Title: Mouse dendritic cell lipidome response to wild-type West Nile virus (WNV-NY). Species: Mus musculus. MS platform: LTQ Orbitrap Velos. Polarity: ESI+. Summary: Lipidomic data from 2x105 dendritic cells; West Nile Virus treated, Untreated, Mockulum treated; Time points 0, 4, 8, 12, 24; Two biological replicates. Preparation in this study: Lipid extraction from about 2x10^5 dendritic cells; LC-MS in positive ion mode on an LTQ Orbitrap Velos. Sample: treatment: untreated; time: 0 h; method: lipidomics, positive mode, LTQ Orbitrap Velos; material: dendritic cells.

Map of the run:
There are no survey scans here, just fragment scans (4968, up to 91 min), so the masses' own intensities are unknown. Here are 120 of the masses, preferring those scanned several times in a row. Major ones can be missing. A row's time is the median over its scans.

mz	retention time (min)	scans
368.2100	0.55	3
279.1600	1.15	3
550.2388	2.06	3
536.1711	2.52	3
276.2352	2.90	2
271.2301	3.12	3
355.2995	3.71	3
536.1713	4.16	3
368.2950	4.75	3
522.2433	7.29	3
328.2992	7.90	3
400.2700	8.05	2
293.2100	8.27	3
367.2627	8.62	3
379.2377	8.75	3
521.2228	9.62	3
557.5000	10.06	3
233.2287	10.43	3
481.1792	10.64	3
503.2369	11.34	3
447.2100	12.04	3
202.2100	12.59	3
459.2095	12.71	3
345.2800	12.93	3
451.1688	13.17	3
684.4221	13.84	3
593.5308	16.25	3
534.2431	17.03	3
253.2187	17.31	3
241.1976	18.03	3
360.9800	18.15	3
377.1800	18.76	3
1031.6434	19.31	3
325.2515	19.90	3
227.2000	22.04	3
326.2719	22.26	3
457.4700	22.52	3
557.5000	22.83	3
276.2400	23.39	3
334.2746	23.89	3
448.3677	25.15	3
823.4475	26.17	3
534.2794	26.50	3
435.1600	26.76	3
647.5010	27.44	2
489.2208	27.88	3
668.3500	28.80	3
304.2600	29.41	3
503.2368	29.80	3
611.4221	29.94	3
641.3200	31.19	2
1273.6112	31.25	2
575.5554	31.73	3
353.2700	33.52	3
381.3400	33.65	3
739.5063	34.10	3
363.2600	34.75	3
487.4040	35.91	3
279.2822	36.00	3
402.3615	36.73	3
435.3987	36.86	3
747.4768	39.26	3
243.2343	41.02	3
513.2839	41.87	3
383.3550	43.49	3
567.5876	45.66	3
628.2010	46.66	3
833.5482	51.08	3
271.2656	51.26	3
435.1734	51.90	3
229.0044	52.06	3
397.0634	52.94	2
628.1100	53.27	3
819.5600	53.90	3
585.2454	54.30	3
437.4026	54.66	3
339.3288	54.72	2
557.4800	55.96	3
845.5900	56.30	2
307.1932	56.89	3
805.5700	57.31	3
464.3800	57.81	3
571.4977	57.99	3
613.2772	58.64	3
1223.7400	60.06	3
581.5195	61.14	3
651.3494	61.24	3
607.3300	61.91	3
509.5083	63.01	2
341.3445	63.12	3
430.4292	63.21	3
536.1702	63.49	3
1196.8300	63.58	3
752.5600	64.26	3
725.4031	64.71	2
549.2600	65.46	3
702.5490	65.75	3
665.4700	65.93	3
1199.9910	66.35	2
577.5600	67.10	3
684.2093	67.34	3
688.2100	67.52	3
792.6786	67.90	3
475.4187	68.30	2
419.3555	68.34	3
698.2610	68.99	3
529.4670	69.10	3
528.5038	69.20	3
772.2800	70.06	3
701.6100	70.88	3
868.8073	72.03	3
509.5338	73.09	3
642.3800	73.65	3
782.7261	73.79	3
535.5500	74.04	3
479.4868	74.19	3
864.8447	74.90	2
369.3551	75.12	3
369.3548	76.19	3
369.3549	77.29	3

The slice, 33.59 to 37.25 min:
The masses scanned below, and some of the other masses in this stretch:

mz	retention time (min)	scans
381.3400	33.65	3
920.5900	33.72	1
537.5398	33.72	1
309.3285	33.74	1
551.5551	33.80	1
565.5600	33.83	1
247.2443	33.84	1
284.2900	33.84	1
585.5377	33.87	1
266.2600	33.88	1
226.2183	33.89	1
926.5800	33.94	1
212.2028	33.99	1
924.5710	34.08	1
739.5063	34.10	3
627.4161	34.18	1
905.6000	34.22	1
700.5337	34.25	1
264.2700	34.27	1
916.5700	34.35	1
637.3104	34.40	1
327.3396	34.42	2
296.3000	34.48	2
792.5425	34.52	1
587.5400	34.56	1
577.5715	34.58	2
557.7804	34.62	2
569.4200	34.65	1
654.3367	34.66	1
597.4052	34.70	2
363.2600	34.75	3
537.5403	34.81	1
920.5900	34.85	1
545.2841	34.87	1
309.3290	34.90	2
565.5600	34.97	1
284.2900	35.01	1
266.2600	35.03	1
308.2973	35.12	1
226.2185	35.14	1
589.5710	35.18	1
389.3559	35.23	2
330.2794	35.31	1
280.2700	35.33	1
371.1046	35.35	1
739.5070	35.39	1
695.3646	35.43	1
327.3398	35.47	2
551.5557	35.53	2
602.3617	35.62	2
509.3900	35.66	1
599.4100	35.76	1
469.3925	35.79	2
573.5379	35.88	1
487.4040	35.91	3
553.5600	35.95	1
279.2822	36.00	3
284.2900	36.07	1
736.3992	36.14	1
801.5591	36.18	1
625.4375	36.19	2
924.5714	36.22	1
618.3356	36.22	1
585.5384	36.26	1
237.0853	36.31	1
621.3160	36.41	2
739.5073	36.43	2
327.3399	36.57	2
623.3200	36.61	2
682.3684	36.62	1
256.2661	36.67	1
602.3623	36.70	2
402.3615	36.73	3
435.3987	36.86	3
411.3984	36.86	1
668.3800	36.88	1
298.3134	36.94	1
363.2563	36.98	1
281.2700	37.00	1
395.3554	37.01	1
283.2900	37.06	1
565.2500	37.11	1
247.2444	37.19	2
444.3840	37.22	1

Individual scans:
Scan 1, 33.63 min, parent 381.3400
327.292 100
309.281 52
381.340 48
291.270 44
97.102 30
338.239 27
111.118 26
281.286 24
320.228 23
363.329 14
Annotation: Ion formula C24H45O3+; adduct and structure open. Confidence 0.98.
Peaks:
- 97.102 C7H13+
- 111.118 C8H15+
- 281.286 C19H37O+
- 291.270 C20H35O+ (C4H10O2 lost)
- 309.281 C20H37O2+ (C4H8O lost)
- 327.292 C20H39O3+ (C4H6 lost)
- 363.329 C24H43O2+ (H2O lost)
- 381.340 C24H45O3+ precursor

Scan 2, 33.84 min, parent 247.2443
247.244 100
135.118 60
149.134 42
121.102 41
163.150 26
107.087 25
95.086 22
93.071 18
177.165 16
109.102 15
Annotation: Ion formula C18H31+; adduct and structure open. Possibly formed in the source. Confidence 1.00.
Peaks:
- 93.071 C7H9+
- 95.086 C7H11+
- 107.087 C8H11+
- 109.102 C8H13+
- 121.102 C9H13+
- 135.118 C10H15+
- 149.134 C11H17+ (C7H14 lost)
- 163.150 C12H19+ (C6H12 lost)
- 177.165 C13H21+ (C5H10 lost)
- 247.244 C18H31+ precursor

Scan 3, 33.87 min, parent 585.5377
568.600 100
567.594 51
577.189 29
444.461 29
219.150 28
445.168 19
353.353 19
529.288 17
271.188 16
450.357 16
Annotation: Ion formula C36H70N2NaO2+; adduct and structure open. Another ion of the same compound would help confirm this. Much of the strong signal is not assigned to this ion.

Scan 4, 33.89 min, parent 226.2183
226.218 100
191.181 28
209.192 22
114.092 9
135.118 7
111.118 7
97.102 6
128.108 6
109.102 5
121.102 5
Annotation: Ion formula C14H28NO+; adduct and structure open. Confidence 0.92.
Peaks:
- 97.102 C7H13+
- 109.102 C8H13+
- 111.118 C8H15+
- 114.092 C6H12NO+
- 121.102 C9H13+
- 128.108 C7H14NO+ (C7H14 lost)
- 191.181 C14H23+ (H2O + NH3 lost)
- 209.192 C14H25O+ (NH3 lost)
- 226.218 C14H28NO+ precursor

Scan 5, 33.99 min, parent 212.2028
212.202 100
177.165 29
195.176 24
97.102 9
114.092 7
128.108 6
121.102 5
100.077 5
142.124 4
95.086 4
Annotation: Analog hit: delta-Tridecalactone | CCCCCCCCC1CCCC(=O)O1 | [M+H]+ | delta -0.9840 | +HN -O. Likely C13H25NO, observed as [M+H]+. Probably O replaced by NH (such as acid to amide); the site is not known. The link is tentative.
Peaks:
- 95.086 C7H11+
- 97.102 C7H13+
- 100.077 C5H10NO+
- 114.092 C6H12NO+ (C7H14 lost)
- 128.108 C7H14NO+ (C6H12 lost)
- 142.124 C8H16NO+ (C5H10 lost)
- 177.165 C13H21+ (H2O + NH3 lost)
- 195.176 C13H23O+ (NH3 lost)
- 212.202 C13H26NO+ precursor

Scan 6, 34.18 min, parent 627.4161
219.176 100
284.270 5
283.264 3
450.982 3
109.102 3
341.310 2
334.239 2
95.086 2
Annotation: Best ion formula, uncertain: C34H59O10+. Confidence 0.57.
Peaks:
- 219.176 C15H23O+

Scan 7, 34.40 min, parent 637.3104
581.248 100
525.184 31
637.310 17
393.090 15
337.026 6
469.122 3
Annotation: Neutral losses: C4H8 to 581.248. Ranked ion formulas (unconfirmed): C27H50NaO15+, score 0.72. If right, neutral C27H50O15, [M+Na]+. Under C27H50NaO15+: assigned ions: 581.248 C23H42NaO15+, 525.184 C19H34NaO15+, 393.090 C11H21O15+. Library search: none.

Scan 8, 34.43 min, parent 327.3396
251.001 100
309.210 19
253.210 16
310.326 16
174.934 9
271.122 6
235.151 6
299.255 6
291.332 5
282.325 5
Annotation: Ion formula C20H43N2O+; adduct and structure open. This scan alone may not settle the call. Much of the strong signal is not assigned to this ion.

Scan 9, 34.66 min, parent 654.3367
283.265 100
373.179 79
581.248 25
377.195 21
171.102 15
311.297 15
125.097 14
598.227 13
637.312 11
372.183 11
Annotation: Low-mass fragments fit 125.097 C8H13O+. No confident formula. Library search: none.

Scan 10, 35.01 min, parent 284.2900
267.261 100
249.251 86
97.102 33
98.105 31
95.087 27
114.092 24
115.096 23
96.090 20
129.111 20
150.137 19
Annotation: No confident formula. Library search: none.

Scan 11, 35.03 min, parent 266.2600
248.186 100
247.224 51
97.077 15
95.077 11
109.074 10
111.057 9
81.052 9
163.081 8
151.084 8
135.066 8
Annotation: Low-mass fragments fit 97.077 C5H9N2+. No confident formula. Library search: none.

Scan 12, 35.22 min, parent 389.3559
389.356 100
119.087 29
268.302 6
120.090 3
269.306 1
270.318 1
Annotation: Ion formula C25H45N2O+; adduct and structure open. Confidence 0.99.
Peaks:
- 119.087 C9H11+
- 268.302 C18H38N+
- 389.356 C25H45N2O+ precursor

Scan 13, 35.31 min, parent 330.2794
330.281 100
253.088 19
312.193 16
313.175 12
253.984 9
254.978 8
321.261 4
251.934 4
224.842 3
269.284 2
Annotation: Best ion formula, uncertain: C20H37NNaO+. Another ion of the same compound would help confirm this.

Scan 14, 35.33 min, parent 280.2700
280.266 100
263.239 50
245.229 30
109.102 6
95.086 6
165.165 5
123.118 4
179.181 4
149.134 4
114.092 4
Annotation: No confident formula. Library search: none.

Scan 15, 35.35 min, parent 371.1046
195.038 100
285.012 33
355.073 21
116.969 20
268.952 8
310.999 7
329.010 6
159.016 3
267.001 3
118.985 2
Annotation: Likely siloxane background ion. This scan alone may not settle the call. Confidence 0.93.

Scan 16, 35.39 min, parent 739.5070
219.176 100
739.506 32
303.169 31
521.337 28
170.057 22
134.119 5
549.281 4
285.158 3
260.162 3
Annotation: Low-mass fragments fit 170.057 C6H8N3O3+, 134.119 C6H16NO2+. Ranked ion formulas (unconfirmed): C42H67N4O7+, score 0.16. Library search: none.

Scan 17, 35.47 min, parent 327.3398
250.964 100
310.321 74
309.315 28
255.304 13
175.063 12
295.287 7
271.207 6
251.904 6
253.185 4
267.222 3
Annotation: Ion formula C20H43N2O+; adduct and structure open. This scan alone may not settle the call. Much of the strong signal is not assigned to this ion.

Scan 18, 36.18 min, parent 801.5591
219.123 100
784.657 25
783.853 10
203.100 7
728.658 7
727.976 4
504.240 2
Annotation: C48H73N4O6+; most likely C48H69N3O6 as [M+NH4]+. No structure assigned. Another ion of the same compound would help confirm this. Confidence 0.73.

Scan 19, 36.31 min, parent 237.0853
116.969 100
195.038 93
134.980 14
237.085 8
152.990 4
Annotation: Reads as calcium adduct ion (CaC8H21O3S+). Confidence 0.93.

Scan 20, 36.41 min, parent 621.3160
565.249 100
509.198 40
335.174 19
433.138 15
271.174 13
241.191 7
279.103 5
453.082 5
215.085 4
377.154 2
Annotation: Ion formula C33H51O7P2+; adduct and structure open. This scan alone may not settle the call.

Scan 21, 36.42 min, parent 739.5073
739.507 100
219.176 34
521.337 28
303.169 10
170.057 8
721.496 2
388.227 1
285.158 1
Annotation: Low-mass fragments fit 170.057 C6H8N3O3+. Ranked ion formulas (unconfirmed): C42H67N4O7+, score 0.21. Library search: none.

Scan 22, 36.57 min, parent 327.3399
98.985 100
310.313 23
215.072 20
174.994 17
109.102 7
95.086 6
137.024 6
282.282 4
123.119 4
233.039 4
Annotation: C20H43N2O+; most likely C20H42N2O as [M+H]+. No structure assigned.

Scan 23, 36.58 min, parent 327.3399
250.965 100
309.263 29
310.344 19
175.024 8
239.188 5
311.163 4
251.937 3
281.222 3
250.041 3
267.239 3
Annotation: Ion formula C20H43N2O+; adduct and structure open. This scan alone may not settle the call. Much of the strong signal is not assigned to this ion.

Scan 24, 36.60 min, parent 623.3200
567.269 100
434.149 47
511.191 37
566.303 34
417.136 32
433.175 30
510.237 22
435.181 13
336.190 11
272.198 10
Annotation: Best ion formula, uncertain: C33H51O7P2+. What was isolated is the M+2 isotope of that ion.

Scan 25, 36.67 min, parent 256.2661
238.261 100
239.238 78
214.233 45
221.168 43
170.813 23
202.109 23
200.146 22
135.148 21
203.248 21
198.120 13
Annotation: Best ion formula, uncertain: C16H34NO+. Much of the strong signal is not assigned to this ion.

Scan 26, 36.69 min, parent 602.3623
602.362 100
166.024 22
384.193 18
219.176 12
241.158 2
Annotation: [M+Na]+ of C34H49N3O5; a weak lead is Cn1c(=O)n(Cc2cc(C(C)(C)C)c(O)c(C(C)(C)C)c2)c(=O)n(Cc2cc(C(C)(C)C)c(O)c(C(C)(C)C)c2)c1=O or something close to it. Confidence 0.52.
Peaks:
- 166.024 C4H5N3NaO3+
- 219.176 C15H23O+
- 241.158 C15H22NaO+
- 384.193 C19H27N3NaO4+
- 602.362 C34H49N3NaO5+ precursor
Structure candidates for C34H49N3O5 [M+Na]+, most likely first:
- Cn1c(=O)n(Cc2cc(C(C)(C)C)c(O)c(C(C)(C)C)c2)c(=O)n(Cc2cc(C(C)(C)C)c(O)c(C(C)(C)C)c2)c1=O 0.46
- none of these 0.54

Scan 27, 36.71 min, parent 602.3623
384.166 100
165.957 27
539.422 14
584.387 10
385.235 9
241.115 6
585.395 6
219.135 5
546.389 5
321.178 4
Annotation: Ion formula C34H49N3NaO5+; adduct and structure open. This scan alone may not settle the call.

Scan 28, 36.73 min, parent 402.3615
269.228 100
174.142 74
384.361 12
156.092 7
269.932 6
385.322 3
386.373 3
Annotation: Ion formula C23H48NO4+; adduct and structure open. This scan alone may not settle the call. Much of the strong signal is not assigned to this ion.

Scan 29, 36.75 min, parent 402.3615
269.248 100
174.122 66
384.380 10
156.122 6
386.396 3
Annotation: Ion formula C23H48NO4+; adduct and structure open. This scan alone may not settle the call.

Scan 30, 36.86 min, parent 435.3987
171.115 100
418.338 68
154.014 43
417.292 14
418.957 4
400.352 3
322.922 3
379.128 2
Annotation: Ion formula C27H51N2O2+; adduct and structure open. This scan alone may not settle the call. Much of the strong signal is not assigned to this ion.

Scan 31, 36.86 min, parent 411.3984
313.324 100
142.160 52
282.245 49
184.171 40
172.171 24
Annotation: C25H51N2O2+; most likely C25H50N2O2 as [M+H]+. No structure assigned. Confidence 0.72.
Peaks:
- 142.160 C9H20N+
- 172.171 C10H22NO+
- 184.171 C11H22NO+
- 282.245 C17H32NO2+
- 313.324 C19H41N2O+ (C6H10O lost)

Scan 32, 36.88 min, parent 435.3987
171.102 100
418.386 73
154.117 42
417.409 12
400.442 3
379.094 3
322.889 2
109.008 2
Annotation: Ion formula C27H51N2O2+; adduct and structure open. This scan alone may not settle the call. Much of the strong signal is not assigned to this ion.

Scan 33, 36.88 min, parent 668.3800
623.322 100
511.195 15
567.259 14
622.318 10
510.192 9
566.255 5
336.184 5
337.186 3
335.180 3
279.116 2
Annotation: Neutral losses: C2H7N to 623.322. Ranked ion formulas (unconfirmed): C36H55NNaO9+, score 0.12; C31H59NO12P+, score 0.10. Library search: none.

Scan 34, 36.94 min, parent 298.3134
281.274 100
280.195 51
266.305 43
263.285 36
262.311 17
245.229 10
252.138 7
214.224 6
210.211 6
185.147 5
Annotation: Ion formula C19H40NO+; adduct and structure open. Much of the strong signal is not assigned to this ion.

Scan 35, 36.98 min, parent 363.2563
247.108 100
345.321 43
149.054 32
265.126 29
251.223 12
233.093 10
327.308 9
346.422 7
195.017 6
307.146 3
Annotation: Ion formula C22H35O4+; adduct and structure open. This scan alone may not settle the call. Much of the strong signal is not assigned to this ion.

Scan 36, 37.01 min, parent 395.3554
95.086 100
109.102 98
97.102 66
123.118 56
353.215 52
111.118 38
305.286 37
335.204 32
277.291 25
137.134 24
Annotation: Ion formula C25H47O3+; adduct and structure open. Confidence 0.97.
Peaks:
- 95.086 C7H11+
- 97.102 C7H13+
- 109.102 C8H13+
- 111.118 C8H15+
- 123.118 C9H15+
- 137.134 C10H17+
- 277.291 C20H37+
- 305.286 C21H37O+ (C4H10O2 lost)

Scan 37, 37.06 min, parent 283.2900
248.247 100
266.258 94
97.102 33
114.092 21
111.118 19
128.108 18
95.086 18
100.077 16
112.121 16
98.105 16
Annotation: No confident formula. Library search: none.

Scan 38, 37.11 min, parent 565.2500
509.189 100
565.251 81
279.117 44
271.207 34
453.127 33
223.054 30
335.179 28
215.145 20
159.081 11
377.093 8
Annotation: Best ion formula, uncertain: C29H43O7P2+. Confidence 0.58.
Peaks:
- 159.081 C11H11O+
- 215.145 C15H19O+
- 223.054 C11H12O3P+
- 271.207 C19H27O+
- 279.117 C15H20O3P+
- 335.179 C19H28O3P+
- 377.093 C15H23O7P2+
- 453.127 C21H27O7P2+
- 509.189 C25H35O7P2+ (C4H8 lost)
- 565.251 C29H43O7P2+ precursor

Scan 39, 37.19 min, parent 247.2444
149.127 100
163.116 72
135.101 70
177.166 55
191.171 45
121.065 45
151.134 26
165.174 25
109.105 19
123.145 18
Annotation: Ion formula C18H31+; adduct and structure open. This scan alone may not settle the call. Much of the strong signal is not assigned to this ion.

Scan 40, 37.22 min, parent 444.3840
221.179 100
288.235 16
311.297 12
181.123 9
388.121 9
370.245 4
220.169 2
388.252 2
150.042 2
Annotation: Ranked ion formulas (unconfirmed): C24H50N3O4+, score 0.14. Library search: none.

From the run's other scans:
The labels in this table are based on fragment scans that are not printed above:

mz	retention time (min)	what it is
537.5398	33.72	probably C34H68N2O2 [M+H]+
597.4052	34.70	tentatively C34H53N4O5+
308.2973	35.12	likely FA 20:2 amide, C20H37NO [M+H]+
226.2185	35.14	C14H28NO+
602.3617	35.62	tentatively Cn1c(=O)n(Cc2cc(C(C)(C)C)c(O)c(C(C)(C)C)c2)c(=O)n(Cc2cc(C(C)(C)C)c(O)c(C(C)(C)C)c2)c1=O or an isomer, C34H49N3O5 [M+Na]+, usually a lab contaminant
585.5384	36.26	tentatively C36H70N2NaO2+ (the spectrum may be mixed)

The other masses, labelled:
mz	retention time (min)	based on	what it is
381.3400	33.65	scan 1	C24H45O3+
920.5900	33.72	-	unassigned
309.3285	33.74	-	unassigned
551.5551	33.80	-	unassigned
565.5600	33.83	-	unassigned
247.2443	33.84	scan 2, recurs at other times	C18H31+ (perhaps background, or a peak's tail)
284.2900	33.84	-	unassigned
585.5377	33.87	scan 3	probably C36H70N2NaO2+ (the spectrum may be mixed)
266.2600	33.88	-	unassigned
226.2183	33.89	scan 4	C14H28NO+
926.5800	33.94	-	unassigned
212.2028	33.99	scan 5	probably C13H25NO [M+H]+
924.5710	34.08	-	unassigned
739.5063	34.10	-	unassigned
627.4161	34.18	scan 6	tentatively C34H59O10+
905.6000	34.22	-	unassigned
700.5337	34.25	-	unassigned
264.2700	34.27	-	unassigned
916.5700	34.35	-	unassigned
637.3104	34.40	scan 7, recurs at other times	unassigned (perhaps background, or a peak's tail)
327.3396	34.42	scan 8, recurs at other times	probably C20H43N2O+ (the spectrum may be mixed) (perhaps background, or a peak's tail)
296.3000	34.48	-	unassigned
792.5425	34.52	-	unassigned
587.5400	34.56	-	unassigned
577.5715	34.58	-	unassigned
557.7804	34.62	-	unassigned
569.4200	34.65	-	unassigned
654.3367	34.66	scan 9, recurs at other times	unassigned (perhaps background, or a peak's tail)
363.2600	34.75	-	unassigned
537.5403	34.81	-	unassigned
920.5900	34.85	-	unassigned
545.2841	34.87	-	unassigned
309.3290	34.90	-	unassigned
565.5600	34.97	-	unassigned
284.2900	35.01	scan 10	unassigned
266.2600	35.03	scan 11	unassigned
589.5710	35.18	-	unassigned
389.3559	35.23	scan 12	C25H45N2O+
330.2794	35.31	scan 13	tentatively C20H37NNaO+
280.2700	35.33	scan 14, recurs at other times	unassigned (perhaps background, or a peak's tail)
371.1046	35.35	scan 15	probably a siloxane background ion
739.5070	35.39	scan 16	unassigned
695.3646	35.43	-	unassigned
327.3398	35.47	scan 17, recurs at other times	probably C20H43N2O+ (the spectrum may be mixed) (perhaps background, or a peak's tail)
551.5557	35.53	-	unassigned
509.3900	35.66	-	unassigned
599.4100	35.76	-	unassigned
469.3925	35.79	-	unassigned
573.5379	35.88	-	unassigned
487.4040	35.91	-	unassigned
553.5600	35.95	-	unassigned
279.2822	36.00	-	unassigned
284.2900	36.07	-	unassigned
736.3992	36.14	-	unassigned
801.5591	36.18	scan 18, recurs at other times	probably C48H69N3O6 [M+NH4]+ (perhaps background, or a peak's tail)
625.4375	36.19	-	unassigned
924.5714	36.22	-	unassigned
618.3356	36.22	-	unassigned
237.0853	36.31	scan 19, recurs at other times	probably a calcium adduct ion (perhaps background, or a peak's tail)
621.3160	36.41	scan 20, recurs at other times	probably C33H51O7P2+ (perhaps background, or a peak's tail)
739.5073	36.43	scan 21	unassigned
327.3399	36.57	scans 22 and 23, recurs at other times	probably C20H42N2O [M+H]+ (perhaps background, or a peak's tail)
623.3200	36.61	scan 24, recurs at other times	perhaps an isotope peak of C33H51O7P2+ (perhaps background, or a peak's tail)
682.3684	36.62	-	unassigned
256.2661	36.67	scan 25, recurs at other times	tentatively C16H34NO+ (the spectrum may be mixed) (perhaps background, or a peak's tail)
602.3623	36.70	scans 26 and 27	tentatively Cn1c(=O)n(Cc2cc(C(C)(C)C)c(O)c(C(C)(C)C)c2)c(=O)n(Cc2cc(C(C)(C)C)c(O)c(C(C)(C)C)c2)c1=O or an isomer, C34H49N3O5 [M+Na]+, usually a lab contaminant
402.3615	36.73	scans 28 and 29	probably C23H48NO4+ (the spectrum may be mixed)
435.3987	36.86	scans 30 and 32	probably C27H51N2O2+ (the spectrum may be mixed)
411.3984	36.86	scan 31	probably C25H50N2O2 [M+H]+
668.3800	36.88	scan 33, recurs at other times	unassigned (perhaps background, or a peak's tail)
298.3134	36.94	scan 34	probably C19H40NO+ (the spectrum may be mixed)
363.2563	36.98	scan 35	probably C22H35O4+ (the spectrum may be mixed)
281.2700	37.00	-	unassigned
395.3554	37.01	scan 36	C25H47O3+
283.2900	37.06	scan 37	unassigned
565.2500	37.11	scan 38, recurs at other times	tentatively C29H43O7P2+ (perhaps background, or a peak's tail)
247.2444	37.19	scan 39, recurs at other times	probably C18H31+ (the spectrum may be mixed) (perhaps background, or a peak's tail)
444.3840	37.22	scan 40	unassigned